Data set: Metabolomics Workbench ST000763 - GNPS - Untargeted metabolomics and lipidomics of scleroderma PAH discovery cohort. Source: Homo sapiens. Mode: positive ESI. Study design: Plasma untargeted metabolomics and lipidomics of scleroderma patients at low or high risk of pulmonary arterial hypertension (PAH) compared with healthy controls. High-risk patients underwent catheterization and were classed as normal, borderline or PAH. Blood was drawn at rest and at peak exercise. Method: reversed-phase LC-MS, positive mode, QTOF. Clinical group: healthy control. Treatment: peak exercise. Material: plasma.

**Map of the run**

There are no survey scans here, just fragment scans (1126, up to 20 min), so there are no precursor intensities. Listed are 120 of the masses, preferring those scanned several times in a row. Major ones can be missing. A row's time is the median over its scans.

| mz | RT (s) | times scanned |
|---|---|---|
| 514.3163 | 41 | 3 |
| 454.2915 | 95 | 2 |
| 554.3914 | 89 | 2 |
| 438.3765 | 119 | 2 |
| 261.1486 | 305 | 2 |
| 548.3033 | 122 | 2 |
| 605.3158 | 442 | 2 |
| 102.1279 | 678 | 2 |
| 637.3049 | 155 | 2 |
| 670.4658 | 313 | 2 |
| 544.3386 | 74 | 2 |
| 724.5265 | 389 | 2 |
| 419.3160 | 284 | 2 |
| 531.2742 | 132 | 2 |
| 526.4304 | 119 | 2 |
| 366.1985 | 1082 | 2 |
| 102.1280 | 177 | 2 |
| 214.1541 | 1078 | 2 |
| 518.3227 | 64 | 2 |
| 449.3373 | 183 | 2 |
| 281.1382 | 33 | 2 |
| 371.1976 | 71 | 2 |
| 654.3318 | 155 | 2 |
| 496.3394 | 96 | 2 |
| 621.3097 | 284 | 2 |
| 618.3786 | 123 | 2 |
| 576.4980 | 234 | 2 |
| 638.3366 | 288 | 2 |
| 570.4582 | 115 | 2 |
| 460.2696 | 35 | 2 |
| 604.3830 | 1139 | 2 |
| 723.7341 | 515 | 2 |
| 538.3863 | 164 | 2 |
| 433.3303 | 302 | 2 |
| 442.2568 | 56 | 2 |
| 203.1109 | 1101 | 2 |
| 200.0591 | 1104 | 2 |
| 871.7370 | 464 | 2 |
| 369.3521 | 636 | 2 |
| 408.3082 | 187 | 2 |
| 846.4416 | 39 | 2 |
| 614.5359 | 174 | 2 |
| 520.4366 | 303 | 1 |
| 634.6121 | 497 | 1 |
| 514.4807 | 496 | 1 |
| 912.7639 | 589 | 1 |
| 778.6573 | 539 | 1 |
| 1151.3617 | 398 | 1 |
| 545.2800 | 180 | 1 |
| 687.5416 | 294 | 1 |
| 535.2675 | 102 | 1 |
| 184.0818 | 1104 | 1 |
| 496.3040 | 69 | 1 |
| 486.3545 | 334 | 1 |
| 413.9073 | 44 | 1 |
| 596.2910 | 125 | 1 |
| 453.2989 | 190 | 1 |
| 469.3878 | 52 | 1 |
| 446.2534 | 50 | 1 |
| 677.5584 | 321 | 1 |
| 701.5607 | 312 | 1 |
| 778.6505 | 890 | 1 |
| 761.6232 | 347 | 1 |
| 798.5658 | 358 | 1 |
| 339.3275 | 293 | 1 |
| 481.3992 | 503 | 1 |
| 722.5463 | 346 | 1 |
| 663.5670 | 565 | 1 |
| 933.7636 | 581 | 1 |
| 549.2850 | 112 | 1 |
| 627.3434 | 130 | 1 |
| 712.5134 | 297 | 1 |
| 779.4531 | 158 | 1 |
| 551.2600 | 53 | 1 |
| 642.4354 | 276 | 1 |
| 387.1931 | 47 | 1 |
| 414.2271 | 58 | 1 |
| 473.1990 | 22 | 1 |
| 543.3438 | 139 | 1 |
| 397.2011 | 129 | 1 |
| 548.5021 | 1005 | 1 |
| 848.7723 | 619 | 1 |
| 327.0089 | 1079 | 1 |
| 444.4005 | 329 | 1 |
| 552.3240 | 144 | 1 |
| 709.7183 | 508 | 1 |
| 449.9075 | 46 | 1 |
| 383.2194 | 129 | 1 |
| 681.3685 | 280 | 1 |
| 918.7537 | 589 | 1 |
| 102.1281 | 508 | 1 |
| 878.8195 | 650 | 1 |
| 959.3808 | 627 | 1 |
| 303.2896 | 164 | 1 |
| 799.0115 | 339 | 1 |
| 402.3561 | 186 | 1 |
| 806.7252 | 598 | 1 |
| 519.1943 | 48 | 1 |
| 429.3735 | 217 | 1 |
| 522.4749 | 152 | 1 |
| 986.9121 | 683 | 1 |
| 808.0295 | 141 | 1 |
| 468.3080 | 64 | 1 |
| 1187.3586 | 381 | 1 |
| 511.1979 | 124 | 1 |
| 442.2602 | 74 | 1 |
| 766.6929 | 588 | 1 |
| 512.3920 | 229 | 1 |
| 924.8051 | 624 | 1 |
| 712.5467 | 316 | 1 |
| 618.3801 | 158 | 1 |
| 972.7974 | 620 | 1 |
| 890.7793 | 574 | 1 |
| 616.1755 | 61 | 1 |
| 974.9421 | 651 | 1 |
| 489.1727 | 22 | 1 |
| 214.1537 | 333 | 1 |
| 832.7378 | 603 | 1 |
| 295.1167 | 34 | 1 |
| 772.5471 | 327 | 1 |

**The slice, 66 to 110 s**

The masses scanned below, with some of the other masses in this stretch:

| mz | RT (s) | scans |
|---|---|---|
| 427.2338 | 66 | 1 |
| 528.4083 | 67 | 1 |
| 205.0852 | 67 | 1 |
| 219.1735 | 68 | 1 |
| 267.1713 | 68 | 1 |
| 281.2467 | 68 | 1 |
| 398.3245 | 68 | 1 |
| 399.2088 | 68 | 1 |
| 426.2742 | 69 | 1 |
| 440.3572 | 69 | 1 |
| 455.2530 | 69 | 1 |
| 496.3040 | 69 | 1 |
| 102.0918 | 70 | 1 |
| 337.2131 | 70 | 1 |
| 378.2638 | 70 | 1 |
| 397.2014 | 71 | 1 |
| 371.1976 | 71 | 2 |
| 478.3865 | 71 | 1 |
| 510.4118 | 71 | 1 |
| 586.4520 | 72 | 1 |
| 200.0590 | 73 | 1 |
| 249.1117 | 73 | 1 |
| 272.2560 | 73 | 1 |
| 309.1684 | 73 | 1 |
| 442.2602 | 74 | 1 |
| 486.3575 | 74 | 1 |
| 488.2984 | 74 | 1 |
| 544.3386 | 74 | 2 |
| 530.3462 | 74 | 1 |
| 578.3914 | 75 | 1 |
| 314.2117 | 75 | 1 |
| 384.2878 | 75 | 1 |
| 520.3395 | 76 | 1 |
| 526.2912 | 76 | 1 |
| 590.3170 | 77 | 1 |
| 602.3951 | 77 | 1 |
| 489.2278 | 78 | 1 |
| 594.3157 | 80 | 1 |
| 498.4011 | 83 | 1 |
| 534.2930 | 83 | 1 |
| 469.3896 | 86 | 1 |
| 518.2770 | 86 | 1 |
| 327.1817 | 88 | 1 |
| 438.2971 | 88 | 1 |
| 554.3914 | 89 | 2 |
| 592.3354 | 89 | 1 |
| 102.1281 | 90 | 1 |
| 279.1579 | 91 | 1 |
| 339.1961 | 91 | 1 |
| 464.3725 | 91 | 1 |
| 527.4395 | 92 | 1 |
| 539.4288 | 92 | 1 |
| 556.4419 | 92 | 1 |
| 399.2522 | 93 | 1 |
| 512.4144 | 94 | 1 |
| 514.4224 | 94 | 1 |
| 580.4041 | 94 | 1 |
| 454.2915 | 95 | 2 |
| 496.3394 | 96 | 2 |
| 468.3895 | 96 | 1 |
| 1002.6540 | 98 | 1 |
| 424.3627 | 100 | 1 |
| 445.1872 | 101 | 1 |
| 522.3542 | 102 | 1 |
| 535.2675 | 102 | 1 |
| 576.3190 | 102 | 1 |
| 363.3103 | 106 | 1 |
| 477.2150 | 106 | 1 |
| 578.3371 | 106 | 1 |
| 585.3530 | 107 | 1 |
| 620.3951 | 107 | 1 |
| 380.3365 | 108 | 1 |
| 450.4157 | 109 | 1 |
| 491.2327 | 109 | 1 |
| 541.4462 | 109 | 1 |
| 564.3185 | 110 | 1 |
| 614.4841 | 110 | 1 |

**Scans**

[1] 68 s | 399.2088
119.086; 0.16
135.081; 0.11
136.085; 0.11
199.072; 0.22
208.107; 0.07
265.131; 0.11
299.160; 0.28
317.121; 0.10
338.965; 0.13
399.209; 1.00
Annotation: Small ions: 119.086 C9H11+.

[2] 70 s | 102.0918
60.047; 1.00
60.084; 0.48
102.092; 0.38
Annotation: Tentative composition C5H12NO+.

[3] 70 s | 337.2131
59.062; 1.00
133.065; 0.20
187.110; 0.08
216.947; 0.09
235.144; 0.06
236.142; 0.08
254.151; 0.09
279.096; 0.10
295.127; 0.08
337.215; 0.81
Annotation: Tentative composition C18H34KO3+. Another ion of the same compound would help confirm this.

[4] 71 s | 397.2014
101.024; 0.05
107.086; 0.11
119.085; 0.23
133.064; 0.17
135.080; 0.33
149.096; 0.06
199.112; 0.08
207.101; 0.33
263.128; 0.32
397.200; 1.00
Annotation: Tentative composition C24H29O5+. Confidence 0.58.
Structure candidates for C24H30O6 [M+H-H2O]+, most likely first:
  Dimethyldibenzylidene sorbitol, Cc1ccc(C2OC3COC(c4ccc(C)c(C)c4)OC3C(C(O)CO)O2)cc1C: 10%
  Cc1cc(C)cc(C2OC3COC(c4cc(C)cc(C)c4)OC3C(C(O)CO)O2)c1: 3%
  other: 87%
Annotated peaks:
  m/z 397.200 C24H29O5+ (precursor)
  m/z 263.128 C15H19O4+
  m/z 207.101 C12H15O3+
  m/z 199.112 C14H15O+
  m/z 149.096 C10H13O+
  m/z 135.080 C9H11O+
  m/z 133.064 C9H9O+
  m/z 119.085 C9H11+
  m/z 107.086 C8H11+
  m/z 101.024 C4H5O3+

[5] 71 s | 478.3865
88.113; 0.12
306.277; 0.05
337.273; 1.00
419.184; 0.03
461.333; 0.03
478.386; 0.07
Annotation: Tentative composition C29H52NO4+. A better scan would help confirm this. Confidence 0.68.
Annotated peaks:
  m/z 478.386 C29H52NO4+ (precursor)
  m/z 337.273 C21H37O3+
  m/z 306.277 C20H36NO+
  m/z 88.113 C5H14N+

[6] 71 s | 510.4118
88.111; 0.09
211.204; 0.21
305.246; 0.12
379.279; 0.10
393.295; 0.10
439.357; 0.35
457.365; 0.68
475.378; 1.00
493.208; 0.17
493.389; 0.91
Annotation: Tentative composition C30H56NO5+. A better scan would help confirm this. Confidence 0.73.
Annotated peaks:
  m/z 493.389 C30H53O5+
  m/z 475.378 C30H51O4+
  m/z 457.365 C30H49O3+
  m/z 439.357 C30H47O2+
  m/z 305.246 C20H33O2+
  m/z 211.204 C14H27O+
  m/z 88.111 C5H14N+

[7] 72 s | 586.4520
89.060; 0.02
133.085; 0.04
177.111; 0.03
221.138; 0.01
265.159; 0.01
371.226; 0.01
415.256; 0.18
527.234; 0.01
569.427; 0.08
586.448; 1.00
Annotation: Tentatively CCCCCCCCCCCOCCOCCOCCOCCOCCOCCOCCOCCOCCO or a related isomer (C29H60O10, [M+NH4]+). Confidence 0.51. Class: Organooxygen compounds.
Structure candidates for C29H60O10 [M+NH4]+, most likely first:
  CCCCCCCCCCCOCCOCCOCCOCCOCCOCCOCCOCCOCCO: 24%
  CCCCCCCCCC(C)OCCOCCOCCOCCOCCOCCOCCOCCOCCO (in silico): 5%
  other: 71%
Annotated peaks:
  m/z 586.448 C29H64NO10+ (precursor)
  m/z 569.427 C29H61O10+
  m/z 415.256 C18H39O10+
  m/z 371.226 C16H35O9+
  m/z 221.138 C10H21O5+
  m/z 177.111 C8H17O4+
  m/z 133.085 C6H13O3+
  m/z 89.060 C4H9O2+

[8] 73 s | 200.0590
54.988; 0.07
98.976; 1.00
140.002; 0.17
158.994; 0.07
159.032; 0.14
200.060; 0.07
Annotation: Likely calcium adduct ion: CaC7H14NO3+. Confidence 0.58.

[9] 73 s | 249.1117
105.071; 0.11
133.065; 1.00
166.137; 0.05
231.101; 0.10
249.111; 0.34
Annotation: Ion C14H17O4+, likely [M+H]+ of C14H16O4; structure open. A better scan would help confirm this. Confidence 0.71.
Annotated peaks:
  m/z 249.111 C14H17O4+ (precursor)
  m/z 231.101 C14H15O3+
  m/z 133.065 C9H9O+
  m/z 105.071 C8H9+

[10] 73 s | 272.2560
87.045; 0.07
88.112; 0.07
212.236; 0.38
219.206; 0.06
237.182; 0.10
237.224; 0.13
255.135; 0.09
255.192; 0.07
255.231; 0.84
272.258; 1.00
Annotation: Tentative composition C16H34NO2+. Confidence 0.77.
Annotated peaks:
  m/z 272.258 C16H34NO2+ (precursor)
  m/z 255.231 C16H31O2+
  m/z 212.236 C14H30N+
  m/z 88.112 C5H14N+
  m/z 87.045 C4H7O2+

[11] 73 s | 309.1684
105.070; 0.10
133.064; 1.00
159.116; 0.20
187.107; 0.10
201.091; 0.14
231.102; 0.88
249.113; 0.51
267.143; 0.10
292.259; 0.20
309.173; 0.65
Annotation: Small ions: 105.070 C8H9+.

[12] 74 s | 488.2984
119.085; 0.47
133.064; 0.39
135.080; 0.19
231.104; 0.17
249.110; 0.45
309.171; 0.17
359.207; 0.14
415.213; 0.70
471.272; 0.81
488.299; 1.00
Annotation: Tentative composition C28H42NO6+. Confidence 0.89.
Annotated peaks:
  m/z 488.299 C28H42NO6+ (precursor)
  m/z 471.272 C28H39O6+
  m/z 415.213 C24H31O6+
  m/z 309.171 C17H25O5+
  m/z 249.110 C14H17O4+
  m/z 135.080 C9H11O+
  m/z 133.064 C9H9O+
  m/z 119.085 C9H11+

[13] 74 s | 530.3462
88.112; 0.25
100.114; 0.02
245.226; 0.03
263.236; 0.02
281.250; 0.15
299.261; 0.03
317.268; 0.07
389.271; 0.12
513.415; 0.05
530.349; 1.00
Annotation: Small ions: 88.112 C5H14N+. Candidate ion formulas, none certain: C31H48NO6+, score 0.31.

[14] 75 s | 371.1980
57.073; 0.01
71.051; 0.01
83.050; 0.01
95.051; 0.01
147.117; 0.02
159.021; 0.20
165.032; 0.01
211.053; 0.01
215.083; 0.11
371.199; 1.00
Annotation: Reads as metal adduct ion. Confidence 0.51.

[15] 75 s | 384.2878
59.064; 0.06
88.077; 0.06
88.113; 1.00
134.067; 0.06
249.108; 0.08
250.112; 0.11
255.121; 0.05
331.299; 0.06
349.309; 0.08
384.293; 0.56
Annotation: Small ions: 88.113 C5H14N+, 88.077 C4H10NO+.

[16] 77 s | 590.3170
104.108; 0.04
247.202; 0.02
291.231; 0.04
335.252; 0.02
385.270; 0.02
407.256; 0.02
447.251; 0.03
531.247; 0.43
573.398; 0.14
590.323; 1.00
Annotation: Probably LPC 22:6, C30H50NO7P, as [M+Na]+. Confidence 0.72.
Annotated peaks:
  m/z 590.323 C30H50NNaO7P+ (precursor)
  m/z 531.247 C27H41NaO7P+
  m/z 247.202 C15H28NaO+
  m/z 104.108 C5H14NO+

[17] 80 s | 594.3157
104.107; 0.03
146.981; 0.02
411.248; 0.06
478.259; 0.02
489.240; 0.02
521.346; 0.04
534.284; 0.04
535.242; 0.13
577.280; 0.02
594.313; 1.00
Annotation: Tentative composition C29H50NNaO8P+.
Annotated peaks:
  m/z 594.313 C29H50NNaO8P+ (precursor)
  m/z 535.242 C26H41NaO8P+
  m/z 146.981 C2H5NaO4P+
  m/z 104.107 C5H14NO+

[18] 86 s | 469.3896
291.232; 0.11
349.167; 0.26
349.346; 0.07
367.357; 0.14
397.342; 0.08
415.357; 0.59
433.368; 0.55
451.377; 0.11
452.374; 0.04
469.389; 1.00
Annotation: Ion C28H53O5+, likely [M+H]+ of C28H52O5; structure open. Confidence 0.86.
Annotated peaks:
  m/z 469.389 C28H53O5+ (precursor)
  m/z 451.377 C28H51O4+
  m/z 433.368 C28H49O3+
  m/z 415.357 C28H47O2+
  m/z 367.357 C24H47O2+
  m/z 349.346 C24H45O+

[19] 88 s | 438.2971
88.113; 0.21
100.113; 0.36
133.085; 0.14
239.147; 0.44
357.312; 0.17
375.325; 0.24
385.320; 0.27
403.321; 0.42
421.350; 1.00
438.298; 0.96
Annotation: Ion formula C26H41NNaO3+; adduct and structure open. Another ion of the same compound would help confirm this.

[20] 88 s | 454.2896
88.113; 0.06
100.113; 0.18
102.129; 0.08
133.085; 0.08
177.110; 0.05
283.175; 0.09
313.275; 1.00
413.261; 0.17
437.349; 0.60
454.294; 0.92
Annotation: Tentative composition C21H45NO7P+. A better scan would help confirm this. Confidence 0.73.
Annotated peaks:
  m/z 454.294 C21H45NO7P+ (precursor)
  m/z 313.275 C19H37O3+
  m/z 133.085 C6H13O3+
  m/z 102.129 C6H16N+
  m/z 100.113 C6H14N+
  m/z 88.113 C5H14N+

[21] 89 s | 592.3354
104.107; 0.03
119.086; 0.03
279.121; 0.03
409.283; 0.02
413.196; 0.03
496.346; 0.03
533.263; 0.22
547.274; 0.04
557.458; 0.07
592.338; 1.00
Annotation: Tentatively the lipid LPC 22:5 (C30H52NO7P, [M+Na]+). A better scan would help confirm this. Confidence 0.54.
Annotated peaks:
  m/z 592.338 C30H52NNaO7P+ (precursor)
  m/z 533.263 C27H43NaO7P+
  m/z 409.283 C22H43NaO3P+
  m/z 119.086 C9H11+
  m/z 104.107 C5H14NO+

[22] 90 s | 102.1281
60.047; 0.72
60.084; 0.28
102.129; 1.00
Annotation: Tentative composition C6H16N+.

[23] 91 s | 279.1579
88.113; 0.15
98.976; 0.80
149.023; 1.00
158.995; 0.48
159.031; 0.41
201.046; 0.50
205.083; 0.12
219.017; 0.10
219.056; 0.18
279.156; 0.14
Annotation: Likely calcium adduct ion: CaC10H27N2O4+. Confidence 0.73.

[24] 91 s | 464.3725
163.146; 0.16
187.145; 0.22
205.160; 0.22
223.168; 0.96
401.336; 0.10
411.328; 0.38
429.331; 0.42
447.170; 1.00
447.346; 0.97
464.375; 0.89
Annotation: Tentative composition C28H50NO4+. A better scan would help confirm this. Confidence 0.86.
Annotated peaks:
  m/z 464.375 C28H50NO4+ (precursor)
  m/z 447.346 C28H47O4+
  m/z 411.328 C28H43O2+
  m/z 223.168 C14H23O2+
  m/z 205.160 C14H21O+

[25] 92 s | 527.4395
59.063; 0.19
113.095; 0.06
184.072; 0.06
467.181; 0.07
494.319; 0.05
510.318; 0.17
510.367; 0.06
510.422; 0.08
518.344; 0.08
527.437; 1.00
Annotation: Unassigned.

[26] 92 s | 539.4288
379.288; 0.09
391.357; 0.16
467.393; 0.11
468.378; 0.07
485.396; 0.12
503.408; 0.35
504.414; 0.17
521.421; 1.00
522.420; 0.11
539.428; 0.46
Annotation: Ion C32H59O6+, likely [M+H]+ of C32H58O6; structure open. Confidence 0.70.
Structure candidates for C32H58O6 [M+H]+, most likely first:
  13,20-dioxodotriacontanedioic acid, O=C(O)CCCCCCCCCCCC(=O)CCCCCCC(=O)CCCCCCCCCCCC(=O)O: 11%
  other: 89%
Annotated peaks:
  m/z 539.428 C32H59O6+ (precursor)
  m/z 521.421 C32H57O5+
  m/z 503.408 C32H55O4+
  m/z 485.396 C32H53O3+
  m/z 391.357 C26H47O2+

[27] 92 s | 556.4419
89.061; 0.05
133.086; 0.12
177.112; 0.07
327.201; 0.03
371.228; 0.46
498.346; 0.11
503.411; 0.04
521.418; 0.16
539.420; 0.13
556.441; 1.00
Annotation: Tentatively Octaethylene glycol monododecyl ether, CCCCCCCCCCCCOCCOCCOCCOCCOCCOCCOCCOCCO or a related isomer (C28H58O9, [M+NH4]+). Confidence 0.60. Class: Organooxygen compounds.
Annotated peaks:
  m/z 556.441 C28H62NO9+ (precursor)
  m/z 371.228 C16H35O9+
  m/z 327.201 C14H31O8+
  m/z 177.112 C8H17O4+
  m/z 133.086 C6H13O3+
  m/z 89.061 C4H9O2+

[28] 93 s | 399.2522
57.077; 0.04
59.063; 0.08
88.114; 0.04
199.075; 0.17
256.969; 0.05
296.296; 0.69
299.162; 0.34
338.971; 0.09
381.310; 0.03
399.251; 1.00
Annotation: Ion formula C18H40O7P+; adduct and structure open. A better scan would help confirm this.

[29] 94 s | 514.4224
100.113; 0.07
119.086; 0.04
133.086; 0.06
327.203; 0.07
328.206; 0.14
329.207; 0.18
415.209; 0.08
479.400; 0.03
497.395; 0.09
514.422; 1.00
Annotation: Precursor loses NH3 to 497.395. Small ions: 119.086 C9H11+, 100.113 C6H14N+.

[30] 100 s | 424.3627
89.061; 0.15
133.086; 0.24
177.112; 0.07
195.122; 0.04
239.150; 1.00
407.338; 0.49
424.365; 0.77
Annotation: [M+NH4]+ of C22H46O6; probably Laureth-5, CCCCCCCCCCCCOCCOCCOCCOCCOCCO or a near isomer. Confidence 0.78.
Annotated peaks:
  m/z 424.365 C22H50NO6+ (precursor)
  m/z 407.338 C22H47O6+
  m/z 239.150 C10H23O6+

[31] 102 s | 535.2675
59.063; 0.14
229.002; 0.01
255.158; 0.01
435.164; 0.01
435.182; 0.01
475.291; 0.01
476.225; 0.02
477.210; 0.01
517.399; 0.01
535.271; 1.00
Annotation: Tentative composition C30H40NaO7+. A better scan would help confirm this.

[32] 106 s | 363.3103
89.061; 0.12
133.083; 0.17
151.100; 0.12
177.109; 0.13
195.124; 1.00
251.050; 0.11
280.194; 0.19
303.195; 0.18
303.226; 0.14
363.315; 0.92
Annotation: Small ions: 89.061 C4H9O2+.

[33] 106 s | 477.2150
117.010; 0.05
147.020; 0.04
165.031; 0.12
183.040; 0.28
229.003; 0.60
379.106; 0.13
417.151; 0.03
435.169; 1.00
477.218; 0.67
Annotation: Tentative composition C22H39O7P2+. Confidence 0.74.
Annotated peaks:
  m/z 477.218 C22H39O7P2+ (precursor)
  m/z 435.169 C19H33O7P2+
  m/z 379.106 C15H25O7P2+
  m/z 229.003 C5H11O6P2+
  m/z 165.031 C5H10O4P+
  m/z 147.020 C5H8O3P+

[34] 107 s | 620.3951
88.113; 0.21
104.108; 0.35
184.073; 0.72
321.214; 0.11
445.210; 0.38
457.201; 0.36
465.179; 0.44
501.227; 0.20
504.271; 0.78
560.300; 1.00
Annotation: Tentative composition C31H59NO9P+.

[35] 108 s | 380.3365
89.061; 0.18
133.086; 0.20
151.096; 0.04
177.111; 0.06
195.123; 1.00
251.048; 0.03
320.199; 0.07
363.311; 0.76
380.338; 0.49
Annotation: [M+NH4]+ of C20H42O5; probably 3,6,9,12-Tetraoxatetracosan-1-ol, CCCCCCCCCCCCOCCOCCOCCOCCO or a near isomer. Confidence 0.79.
Annotated peaks:
  m/z 380.338 C20H46NO5+ (precursor)
  m/z 363.311 C20H43O5+
  m/z 195.123 C8H19O5+

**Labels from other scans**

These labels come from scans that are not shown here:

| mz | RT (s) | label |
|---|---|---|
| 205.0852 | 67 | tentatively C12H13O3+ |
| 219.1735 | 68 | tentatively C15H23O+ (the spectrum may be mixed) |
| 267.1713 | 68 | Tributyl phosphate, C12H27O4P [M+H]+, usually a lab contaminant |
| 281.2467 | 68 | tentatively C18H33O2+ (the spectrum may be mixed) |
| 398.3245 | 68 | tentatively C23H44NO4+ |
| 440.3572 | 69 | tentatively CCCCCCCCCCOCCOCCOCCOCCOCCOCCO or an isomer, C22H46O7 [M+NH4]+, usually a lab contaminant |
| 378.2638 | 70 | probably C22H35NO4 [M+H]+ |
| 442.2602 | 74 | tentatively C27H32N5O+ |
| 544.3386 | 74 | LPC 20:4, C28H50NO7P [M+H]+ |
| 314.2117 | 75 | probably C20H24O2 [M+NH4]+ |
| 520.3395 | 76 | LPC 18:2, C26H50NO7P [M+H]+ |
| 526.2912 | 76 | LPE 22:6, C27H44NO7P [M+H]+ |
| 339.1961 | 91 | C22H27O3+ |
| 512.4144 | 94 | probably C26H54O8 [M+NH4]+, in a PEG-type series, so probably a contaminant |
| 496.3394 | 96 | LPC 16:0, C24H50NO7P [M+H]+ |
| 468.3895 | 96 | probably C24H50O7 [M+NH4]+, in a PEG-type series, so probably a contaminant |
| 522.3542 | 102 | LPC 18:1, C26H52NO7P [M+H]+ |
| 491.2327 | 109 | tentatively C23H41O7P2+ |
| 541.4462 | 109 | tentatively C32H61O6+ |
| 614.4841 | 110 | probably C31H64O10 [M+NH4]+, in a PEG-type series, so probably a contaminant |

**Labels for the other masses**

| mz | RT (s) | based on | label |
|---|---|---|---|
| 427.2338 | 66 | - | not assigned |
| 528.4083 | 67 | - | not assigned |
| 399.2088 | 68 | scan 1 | not assigned |
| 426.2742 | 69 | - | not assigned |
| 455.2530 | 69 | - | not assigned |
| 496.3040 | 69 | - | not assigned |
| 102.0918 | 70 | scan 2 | tentatively C5H12NO+ |
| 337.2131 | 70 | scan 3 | tentatively C18H34KO3+ |
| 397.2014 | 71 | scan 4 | tentatively C24H29O5+ |
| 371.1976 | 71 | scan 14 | probably a metal adduct ion |
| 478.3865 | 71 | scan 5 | tentatively C29H52NO4+ |
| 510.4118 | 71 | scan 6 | tentatively C30H56NO5+ |
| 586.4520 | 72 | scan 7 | tentatively CCCCCCCCCCCOCCOCCOCCOCCOCCOCCOCCOCCOCCO or an isomer, C29H60O10 [M+NH4]+, usually a lab contaminant |
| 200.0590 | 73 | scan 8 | probably a calcium adduct ion |
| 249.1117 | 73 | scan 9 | probably C14H16O4 [M+H]+ |
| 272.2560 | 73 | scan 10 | tentatively C16H34NO2+ |
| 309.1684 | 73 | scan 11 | not assigned |
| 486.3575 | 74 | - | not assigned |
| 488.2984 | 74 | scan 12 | tentatively C28H42NO6+ |
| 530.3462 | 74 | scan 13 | not assigned |
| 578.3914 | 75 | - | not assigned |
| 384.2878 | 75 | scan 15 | not assigned |
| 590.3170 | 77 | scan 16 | likely LPC 22:6, C30H50NO7P [M+Na]+ |
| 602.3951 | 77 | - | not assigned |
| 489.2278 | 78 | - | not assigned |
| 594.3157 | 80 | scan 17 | tentatively C29H50NNaO8P+ |
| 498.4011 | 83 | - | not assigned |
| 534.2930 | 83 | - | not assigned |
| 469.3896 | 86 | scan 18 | probably C28H52O5 [M+H]+ |
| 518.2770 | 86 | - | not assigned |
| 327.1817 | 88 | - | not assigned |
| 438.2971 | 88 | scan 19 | probably C26H41NNaO3+ |
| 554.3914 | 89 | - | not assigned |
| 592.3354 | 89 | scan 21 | tentatively LPC 22:5, C30H52NO7P [M+Na]+ |
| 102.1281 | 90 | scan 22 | tentatively C6H16N+ |
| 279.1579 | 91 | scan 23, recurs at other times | probably a calcium adduct ion (perhaps background, or a peak's tail) |
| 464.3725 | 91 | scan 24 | tentatively C28H50NO4+ |
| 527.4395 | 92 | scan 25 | not assigned |
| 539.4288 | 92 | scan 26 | probably C32H58O6 [M+H]+ |
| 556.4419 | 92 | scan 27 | tentatively Octaethylene glycol monododecyl ether or an isomer, C28H58O9 [M+NH4]+, usually a lab contaminant |
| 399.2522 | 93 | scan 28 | probably C18H40O7P+ |
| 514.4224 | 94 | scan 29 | not assigned |
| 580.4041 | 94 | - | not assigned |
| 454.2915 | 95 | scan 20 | tentatively C21H45NO7P+ |
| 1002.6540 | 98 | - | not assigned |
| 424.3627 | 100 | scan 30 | likely Laureth-5 or an isomer, C22H46O6 [M+NH4]+, usually a lab contaminant |
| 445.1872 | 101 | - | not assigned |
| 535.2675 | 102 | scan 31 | tentatively C30H40NaO7+ |
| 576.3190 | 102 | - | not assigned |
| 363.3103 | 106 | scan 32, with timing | probably [M+H]+ of the molecule that gives 380.3365 (likely 3,6,9,12-Tetraoxatetracosan-1-ol or an isomer), usually a lab contaminant |
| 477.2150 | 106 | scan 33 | tentatively C22H39O7P2+ |
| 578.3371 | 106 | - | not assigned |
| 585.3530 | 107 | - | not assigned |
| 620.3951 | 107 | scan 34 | tentatively C31H59NO9P+ |
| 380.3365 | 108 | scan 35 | likely 3,6,9,12-Tetraoxatetracosan-1-ol or an isomer, C20H42O5 [M+NH4]+, usually a lab contaminant |
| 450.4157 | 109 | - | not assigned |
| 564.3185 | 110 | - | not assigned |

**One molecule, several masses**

- At 108 s, 2 masses probably come from one molecule, likely 3,6,9,12-Tetraoxatetracosan-1-ol or an isomer (C20H42O5), usually a lab contaminant: 380.3365 [M+NH4]+ and 363.3103 [M+H]+.